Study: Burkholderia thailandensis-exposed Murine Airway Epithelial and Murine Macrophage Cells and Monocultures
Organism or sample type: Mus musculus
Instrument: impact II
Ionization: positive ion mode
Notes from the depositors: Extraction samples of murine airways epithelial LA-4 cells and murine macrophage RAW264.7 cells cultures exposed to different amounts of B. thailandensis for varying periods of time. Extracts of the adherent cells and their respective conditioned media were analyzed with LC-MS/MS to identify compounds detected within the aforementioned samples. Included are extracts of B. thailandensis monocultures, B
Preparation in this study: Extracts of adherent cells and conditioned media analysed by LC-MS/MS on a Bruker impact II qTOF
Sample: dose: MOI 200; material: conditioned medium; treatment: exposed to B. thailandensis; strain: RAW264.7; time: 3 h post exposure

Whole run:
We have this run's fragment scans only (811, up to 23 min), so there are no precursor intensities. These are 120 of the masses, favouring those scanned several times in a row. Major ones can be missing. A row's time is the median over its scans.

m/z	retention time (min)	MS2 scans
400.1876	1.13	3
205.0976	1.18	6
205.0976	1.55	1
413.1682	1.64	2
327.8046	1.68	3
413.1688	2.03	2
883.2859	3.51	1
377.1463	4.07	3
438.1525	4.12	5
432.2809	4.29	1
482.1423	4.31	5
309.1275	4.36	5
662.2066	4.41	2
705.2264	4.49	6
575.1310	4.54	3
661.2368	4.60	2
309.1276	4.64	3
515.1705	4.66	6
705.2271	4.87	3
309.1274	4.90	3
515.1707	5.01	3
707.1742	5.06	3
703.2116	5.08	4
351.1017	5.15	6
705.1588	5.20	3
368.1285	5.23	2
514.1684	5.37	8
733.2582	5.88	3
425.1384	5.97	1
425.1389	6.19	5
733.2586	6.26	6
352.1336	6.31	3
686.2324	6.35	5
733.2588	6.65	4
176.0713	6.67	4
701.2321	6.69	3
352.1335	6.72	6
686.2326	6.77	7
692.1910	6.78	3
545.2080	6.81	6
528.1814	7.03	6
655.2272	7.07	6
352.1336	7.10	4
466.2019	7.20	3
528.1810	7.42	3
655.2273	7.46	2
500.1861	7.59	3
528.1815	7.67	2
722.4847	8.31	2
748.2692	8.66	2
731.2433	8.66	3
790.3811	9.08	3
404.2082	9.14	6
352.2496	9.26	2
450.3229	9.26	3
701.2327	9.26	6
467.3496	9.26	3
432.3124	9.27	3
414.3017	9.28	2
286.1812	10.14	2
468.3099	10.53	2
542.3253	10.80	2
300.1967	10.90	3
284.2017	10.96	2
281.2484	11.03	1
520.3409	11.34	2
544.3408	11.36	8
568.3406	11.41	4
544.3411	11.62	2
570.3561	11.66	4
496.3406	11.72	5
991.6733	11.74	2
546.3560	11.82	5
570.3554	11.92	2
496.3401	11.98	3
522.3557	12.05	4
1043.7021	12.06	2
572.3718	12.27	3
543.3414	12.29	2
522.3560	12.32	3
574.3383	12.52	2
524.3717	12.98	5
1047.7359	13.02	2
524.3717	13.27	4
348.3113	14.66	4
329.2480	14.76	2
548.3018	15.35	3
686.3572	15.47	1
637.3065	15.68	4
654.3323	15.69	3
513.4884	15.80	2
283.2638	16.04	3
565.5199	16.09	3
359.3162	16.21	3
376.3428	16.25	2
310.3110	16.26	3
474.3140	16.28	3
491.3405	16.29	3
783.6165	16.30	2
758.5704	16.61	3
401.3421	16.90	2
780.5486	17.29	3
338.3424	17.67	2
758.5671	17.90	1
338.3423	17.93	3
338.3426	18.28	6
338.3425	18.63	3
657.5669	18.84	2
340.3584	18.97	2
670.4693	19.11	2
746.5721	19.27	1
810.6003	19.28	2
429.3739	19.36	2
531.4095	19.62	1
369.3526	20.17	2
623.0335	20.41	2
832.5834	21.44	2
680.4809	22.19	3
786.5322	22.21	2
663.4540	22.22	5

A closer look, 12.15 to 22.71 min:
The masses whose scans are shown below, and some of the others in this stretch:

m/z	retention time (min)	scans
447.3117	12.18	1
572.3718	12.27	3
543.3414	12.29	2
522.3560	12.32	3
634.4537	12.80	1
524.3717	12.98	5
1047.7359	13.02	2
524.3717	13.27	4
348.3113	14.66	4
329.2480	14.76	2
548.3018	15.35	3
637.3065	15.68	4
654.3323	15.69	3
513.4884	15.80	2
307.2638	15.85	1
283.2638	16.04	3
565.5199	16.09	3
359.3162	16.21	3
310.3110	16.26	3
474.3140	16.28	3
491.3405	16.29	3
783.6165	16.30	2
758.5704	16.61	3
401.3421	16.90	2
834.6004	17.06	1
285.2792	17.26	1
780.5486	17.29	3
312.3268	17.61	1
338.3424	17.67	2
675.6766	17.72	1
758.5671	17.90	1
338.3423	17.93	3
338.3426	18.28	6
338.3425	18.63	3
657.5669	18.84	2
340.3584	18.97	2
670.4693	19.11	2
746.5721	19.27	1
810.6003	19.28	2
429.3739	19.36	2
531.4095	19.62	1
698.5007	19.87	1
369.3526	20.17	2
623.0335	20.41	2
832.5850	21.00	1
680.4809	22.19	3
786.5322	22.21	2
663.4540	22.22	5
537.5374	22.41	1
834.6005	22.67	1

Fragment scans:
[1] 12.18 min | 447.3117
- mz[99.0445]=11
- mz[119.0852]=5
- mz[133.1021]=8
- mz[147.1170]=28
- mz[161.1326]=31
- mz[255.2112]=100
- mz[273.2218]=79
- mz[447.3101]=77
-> Composition C27H43O5+; not identified further. Confidence 1.00. Likely class: Steroids and steroid derivatives.
Peak assignments: 99.0445 C5H7O2+; 119.0852 C9H11+; 133.1021 C10H13+; 147.1170 C11H15+; 161.1326 C12H17+; 255.2112 C19H27+; 273.2218 C19H29O+; 447.3101 C27H43O5+ precursor

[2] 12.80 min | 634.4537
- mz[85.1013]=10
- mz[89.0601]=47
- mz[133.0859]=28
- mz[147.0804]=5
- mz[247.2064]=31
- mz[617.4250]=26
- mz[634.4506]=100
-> By mass alone: 89.0601 C4H9O2+, 85.1013 C6H13+. Formula: undetermined. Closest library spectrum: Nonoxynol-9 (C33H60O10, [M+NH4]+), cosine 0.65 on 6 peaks; too weak to name it.

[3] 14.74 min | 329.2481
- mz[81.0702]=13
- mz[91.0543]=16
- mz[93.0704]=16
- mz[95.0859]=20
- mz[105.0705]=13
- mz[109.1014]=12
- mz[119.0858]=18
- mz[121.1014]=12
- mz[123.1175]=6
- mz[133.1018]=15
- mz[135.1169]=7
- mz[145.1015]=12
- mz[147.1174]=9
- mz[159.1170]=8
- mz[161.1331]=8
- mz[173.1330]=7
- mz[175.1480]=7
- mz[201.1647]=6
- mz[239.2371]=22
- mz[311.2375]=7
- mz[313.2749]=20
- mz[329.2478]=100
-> Composition C22H33O2+; not identified further. Confidence 1.00.
Peak assignments: 81.0702 C6H9+; 91.0543 C7H7+; 93.0704 C7H9+; 95.0859 C7H11+; 105.0705 C8H9+; 109.1014 C8H13+; 119.0858 C9H11+; 121.1014 C9H13+; 123.1175 C9H15+; 133.1018 C10H13+; 135.1169 C10H15+; 145.1015 C11H13+; 147.1174 C11H15+; 159.1170 C12H15+; 161.1331 C12H17+; 173.1330 C13H17+; 175.1480 C13H19+; 201.1647 C15H21+; 311.2375 C22H31O+ (loss of H2O); 329.2478 C22H33O2+ precursor

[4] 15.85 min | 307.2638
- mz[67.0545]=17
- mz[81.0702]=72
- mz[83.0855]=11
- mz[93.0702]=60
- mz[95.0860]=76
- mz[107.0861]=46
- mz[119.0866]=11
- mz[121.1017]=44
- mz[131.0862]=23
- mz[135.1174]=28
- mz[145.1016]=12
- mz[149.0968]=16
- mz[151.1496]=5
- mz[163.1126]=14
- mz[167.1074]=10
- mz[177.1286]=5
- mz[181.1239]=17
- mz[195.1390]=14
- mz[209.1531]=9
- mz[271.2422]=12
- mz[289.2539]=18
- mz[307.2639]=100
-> Level 3: C20H34O2 | [M+H]+ | FA 20:3 or isomer.
Peak assignments: 67.0545 C5H7+; 81.0702 C6H9+; 83.0855 C6H11+; 93.0702 C7H9+; 95.0860 C7H11+; 107.0861 C8H11+; 119.0866 C9H11+; 121.1017 C9H13+; 131.0862 C10H11+; 135.1174 C10H15+; 145.1016 C11H13+; 149.0968 C10H13O+; 151.1496 C11H19+; 163.1126 C11H15O+; 167.1074 C10H15O2+; 177.1286 C12H17O+; 195.1390 C12H19O2+; 271.2422 C20H31+ (loss of 2 H2O); 289.2539 C20H33O+ (loss of H2O); 307.2639 C20H35O2+ precursor

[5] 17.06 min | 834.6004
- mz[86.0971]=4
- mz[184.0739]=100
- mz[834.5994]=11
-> Likely the lipid PC 40:6 (C48H84NO8P, [M+H]+). Confidence 0.84.
Peak assignments: 86.0971 C5H12N+; 184.0739 C5H15NO4P+; 834.5994 C48H85NO8P+ precursor

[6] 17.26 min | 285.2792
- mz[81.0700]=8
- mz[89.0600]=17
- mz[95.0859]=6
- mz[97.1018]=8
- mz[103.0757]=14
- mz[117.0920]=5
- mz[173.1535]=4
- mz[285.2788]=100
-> C18H37O2+; most likely C18H36O2 as [M+H]+. No structure assigned. Confidence 0.96. Likely class: Fatty Acyls.
Peak assignments: 81.0700 C6H9+; 95.0859 C7H11+; 97.1018 C7H13+; 103.0757 C5H11O2+; 117.0920 C6H13O2+; 173.1535 C10H21O2+; 285.2788 C18H37O2+ precursor

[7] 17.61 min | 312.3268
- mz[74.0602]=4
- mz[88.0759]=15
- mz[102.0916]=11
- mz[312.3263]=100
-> C20H42NO+; most likely C20H41NO as [M+H]+. No structure assigned. Confidence 1.00.
Possible structures for C20H41NO [M+H]+ (probability): Icosanamide, CCCCCCCCCCCCCCCCCCCC(N)=O: 46%; something else: 54%
Peak assignments: 74.0602 C3H8NO+; 88.0759 C4H10NO+; 102.0916 C5H12NO+; 312.3263 C20H42NO+ precursor

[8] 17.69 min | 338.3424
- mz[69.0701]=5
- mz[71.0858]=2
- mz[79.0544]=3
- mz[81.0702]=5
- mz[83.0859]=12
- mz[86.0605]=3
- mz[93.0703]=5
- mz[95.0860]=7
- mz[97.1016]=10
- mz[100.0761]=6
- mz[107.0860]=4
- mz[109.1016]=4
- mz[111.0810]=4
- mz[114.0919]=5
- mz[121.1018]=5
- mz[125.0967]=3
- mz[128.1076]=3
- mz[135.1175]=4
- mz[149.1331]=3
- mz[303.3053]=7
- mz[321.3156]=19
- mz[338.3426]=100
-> Composition C22H44NO+; not identified further. Confidence 1.00.
Peak assignments: 69.0701 C5H9+; 71.0858 C5H11+; 79.0544 C6H7+; 81.0702 C6H9+; 83.0859 C6H11+; 86.0605 C4H8NO+; 93.0703 C7H9+; 95.0860 C7H11+; 97.1016 C7H13+; 100.0761 C5H10NO+; 107.0860 C8H11+; 109.1016 C8H13+; 111.0810 C7H11O+; 114.0919 C6H12NO+; 121.1018 C9H13+; 125.0967 C8H13O+; 128.1076 C7H14NO+; 135.1175 C10H15+; 149.1331 C11H17+; 303.3053 C22H39+ (loss of H2O + NH3); 321.3156 C22H41O+ (loss of NH3); 338.3426 C22H44NO+ precursor

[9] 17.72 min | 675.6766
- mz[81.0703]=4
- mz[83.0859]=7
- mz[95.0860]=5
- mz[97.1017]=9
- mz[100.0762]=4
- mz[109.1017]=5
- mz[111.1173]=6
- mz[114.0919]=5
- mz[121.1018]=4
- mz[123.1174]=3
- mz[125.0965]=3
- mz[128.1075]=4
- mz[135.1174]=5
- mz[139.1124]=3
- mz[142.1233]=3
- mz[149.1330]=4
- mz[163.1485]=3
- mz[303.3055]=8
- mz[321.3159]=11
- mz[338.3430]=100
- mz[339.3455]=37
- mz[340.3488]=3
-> Composition C44H87N2O2+; not identified further. Confidence 0.99.
Peak assignments: 83.0859 C6H11+; 95.0860 C7H11+; 97.1017 C7H13+; 109.1017 C8H13+; 111.1173 C8H15+; 114.0919 C6H12NO+; 121.1018 C9H13+; 128.1075 C7H14NO+; 135.1174 C10H15+; 149.1330 C11H17+; 303.3055 C22H39+; 321.3159 C22H41O+; 338.3430 C22H44NO+

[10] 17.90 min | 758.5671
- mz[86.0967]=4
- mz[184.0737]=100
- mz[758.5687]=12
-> Likely the lipid PC 34:2 (C42H80NO8P, [M+H]+). Confidence 0.88.
Peak assignments: 86.0967 C5H12N+; 184.0737 C5H15NO4P+; 758.5687 C42H81NO8P+ precursor

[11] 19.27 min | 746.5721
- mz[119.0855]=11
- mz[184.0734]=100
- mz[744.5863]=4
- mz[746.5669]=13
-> C41H81NO8P+; most likely C41H80NO8P as [M+H]+. No structure assigned. Confidence 0.82.
Peak assignments: 119.0855 C9H11+; 184.0734 C5H15NO4P+; 746.5669 C41H81NO8P+ precursor

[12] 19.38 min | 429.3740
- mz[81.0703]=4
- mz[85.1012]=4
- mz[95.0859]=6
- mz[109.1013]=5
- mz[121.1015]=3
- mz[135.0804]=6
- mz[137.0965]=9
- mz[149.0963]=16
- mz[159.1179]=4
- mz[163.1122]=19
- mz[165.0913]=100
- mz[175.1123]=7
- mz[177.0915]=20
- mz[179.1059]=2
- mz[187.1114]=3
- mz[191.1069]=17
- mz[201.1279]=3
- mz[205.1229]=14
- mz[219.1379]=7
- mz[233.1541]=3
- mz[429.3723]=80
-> Composition C29H49O2+; not identified further. Confidence 0.98.
Peak assignments: 81.0703 C6H9+; 95.0859 C7H11+; 109.1013 C8H13+; 135.0804 C9H11O+; 137.0965 C9H13O+; 149.0963 C10H13O+; 163.1122 C11H15O+; 165.0913 C10H13O2+; 175.1123 C12H15O+; 177.0915 C11H13O2+; 191.1069 C12H15O2+; 205.1229 C13H17O2+; 219.1379 C14H19O2+; 429.3723 C29H49O2+ precursor

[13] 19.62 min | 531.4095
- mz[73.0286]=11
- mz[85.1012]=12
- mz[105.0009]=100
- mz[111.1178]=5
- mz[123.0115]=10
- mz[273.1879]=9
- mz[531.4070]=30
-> Composition C30H59O5S+; not identified further. Confidence 1.00.
Peak assignments: 73.0286 C3H5O2+; 85.1012 C6H13+; 105.0009 C3H5O2S+; 111.1178 C8H15+; 123.0115 C3H7O3S+; 531.4070 C30H59O5S+ precursor

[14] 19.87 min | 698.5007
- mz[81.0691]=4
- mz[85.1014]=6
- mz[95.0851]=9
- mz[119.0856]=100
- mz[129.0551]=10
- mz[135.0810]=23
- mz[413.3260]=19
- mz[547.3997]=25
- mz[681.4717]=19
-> Ion formula probably C42H68NO7+. Confidence 0.64.
Peak assignments: 85.1014 C6H13+; 95.0851 C7H11+; 119.0856 C9H11+; 129.0551 C6H9O3+; 135.0810 C9H11O+; 413.3260 C24H45O5+; 547.3997 C33H55O6+

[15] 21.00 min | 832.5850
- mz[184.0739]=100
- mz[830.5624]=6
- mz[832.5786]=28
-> Likely the lipid PC 40:7 (C48H82NO8P, [M+H]+). A better scan would help confirm this. Confidence 0.75.
Peak assignments: 184.0739 C5H15NO4P+; 832.5786 C48H83NO8P+ precursor

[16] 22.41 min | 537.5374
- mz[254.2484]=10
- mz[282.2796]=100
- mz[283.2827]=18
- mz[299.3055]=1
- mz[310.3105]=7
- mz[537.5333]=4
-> C34H69N2O2+; most likely C34H68N2O2 as [M+H]+. No structure assigned. Confidence 0.77.
Possible structures for C34H68N2O2 [M+H]+ (probability): N-[2-(hexadecanoylamino)ethyl]hexadecanamide, CCCCCCCCCCCCCCCC(=O)NCCNC(=O)CCCCCCCCCCCCCCC: 44%; something else: 56%
Peak assignments: 254.2484 C16H32NO+; 282.2796 C18H36NO+; 310.3105 C20H40NO+; 537.5333 C34H69N2O2+ precursor

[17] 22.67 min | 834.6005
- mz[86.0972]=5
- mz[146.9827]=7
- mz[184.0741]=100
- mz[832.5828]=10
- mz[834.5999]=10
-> C48H85NO8P+; most likely C48H84NO8P as [M+H]+. No structure assigned. Confidence 0.88. Likely class: Glycerophospholipids.
Peak assignments: 86.0972 C5H12N+; 184.0741 C5H15NO4P+; 834.5999 C48H85NO8P+ precursor

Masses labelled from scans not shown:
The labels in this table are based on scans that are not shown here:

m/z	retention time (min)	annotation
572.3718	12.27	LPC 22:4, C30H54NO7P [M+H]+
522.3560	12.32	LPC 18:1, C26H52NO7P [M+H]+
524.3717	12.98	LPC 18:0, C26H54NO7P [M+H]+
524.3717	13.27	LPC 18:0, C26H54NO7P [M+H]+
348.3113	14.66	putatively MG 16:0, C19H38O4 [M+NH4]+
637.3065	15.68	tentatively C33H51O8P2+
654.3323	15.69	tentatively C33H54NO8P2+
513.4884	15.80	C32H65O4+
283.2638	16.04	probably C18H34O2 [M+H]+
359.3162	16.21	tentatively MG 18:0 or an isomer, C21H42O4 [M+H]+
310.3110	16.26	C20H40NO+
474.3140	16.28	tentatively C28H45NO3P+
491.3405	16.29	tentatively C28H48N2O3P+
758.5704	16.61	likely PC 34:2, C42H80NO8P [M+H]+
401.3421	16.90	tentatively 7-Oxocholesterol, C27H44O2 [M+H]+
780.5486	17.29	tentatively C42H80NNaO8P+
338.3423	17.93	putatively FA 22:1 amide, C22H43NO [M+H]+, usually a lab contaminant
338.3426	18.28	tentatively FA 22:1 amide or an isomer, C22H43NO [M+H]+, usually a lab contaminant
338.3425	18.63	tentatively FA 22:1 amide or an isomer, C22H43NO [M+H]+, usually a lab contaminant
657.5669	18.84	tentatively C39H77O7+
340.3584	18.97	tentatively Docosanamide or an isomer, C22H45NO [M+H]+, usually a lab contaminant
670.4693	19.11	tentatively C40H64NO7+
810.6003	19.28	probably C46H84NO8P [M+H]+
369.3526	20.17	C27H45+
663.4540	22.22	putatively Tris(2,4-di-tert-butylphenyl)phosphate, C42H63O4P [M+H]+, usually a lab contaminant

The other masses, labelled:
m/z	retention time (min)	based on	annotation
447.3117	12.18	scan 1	C27H43O5+
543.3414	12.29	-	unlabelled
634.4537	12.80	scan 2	unlabelled
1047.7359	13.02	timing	probably [2M+H]+ of the molecule that gives 524.3717 (LPC 18:0)
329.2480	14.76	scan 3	C22H33O2+
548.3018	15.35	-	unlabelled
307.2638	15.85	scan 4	tentatively FA 20:3 or an isomer, C20H34O2 [M+H]+
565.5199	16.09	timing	probably [2M+H]+ of the molecule that gives 283.2638 (C18H34O2)
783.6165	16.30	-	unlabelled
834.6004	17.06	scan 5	likely PC 40:6, C48H84NO8P [M+H]+
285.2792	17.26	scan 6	probably C18H36O2 [M+H]+
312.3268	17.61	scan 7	probably C20H41NO [M+H]+
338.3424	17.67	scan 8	C22H44NO+
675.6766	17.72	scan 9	C44H87N2O2+
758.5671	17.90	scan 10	likely PC 34:2, C42H80NO8P [M+H]+
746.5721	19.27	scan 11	probably C41H80NO8P [M+H]+
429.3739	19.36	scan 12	C29H49O2+
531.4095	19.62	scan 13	C30H59O5S+
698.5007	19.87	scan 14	tentatively C42H68NO7+
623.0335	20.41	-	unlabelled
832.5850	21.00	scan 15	likely PC 40:7, C48H82NO8P [M+H]+
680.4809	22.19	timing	probably [M+NH4]+ of the molecule that gives 663.4540 (putatively Tris(2,4-di-tert-butylphenyl)phosphate), usually a lab contaminant
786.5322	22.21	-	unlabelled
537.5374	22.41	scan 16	probably C34H68N2O2 [M+H]+
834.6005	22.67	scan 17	probably C48H84NO8P [M+H]+

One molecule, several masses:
- At 12.98 min, 2 masses probably come from one molecule, LPC 18:0 (C26H54NO7P): 524.3717 [M+H]+ and 1047.7359 [2M+H]+.
- At 16.04 min, 2 masses probably come from one molecule, C18H34O2: 283.2638 [M+H]+ and 565.5199 [2M+H]+.
- At 22.22 min, 2 masses probably come from one molecule, putatively Tris(2,4-di-tert-butylphenyl)phosphate (C42H63O4P), usually a lab contaminant: 663.4540 [M+H]+ and 680.4809 [M+NH4]+.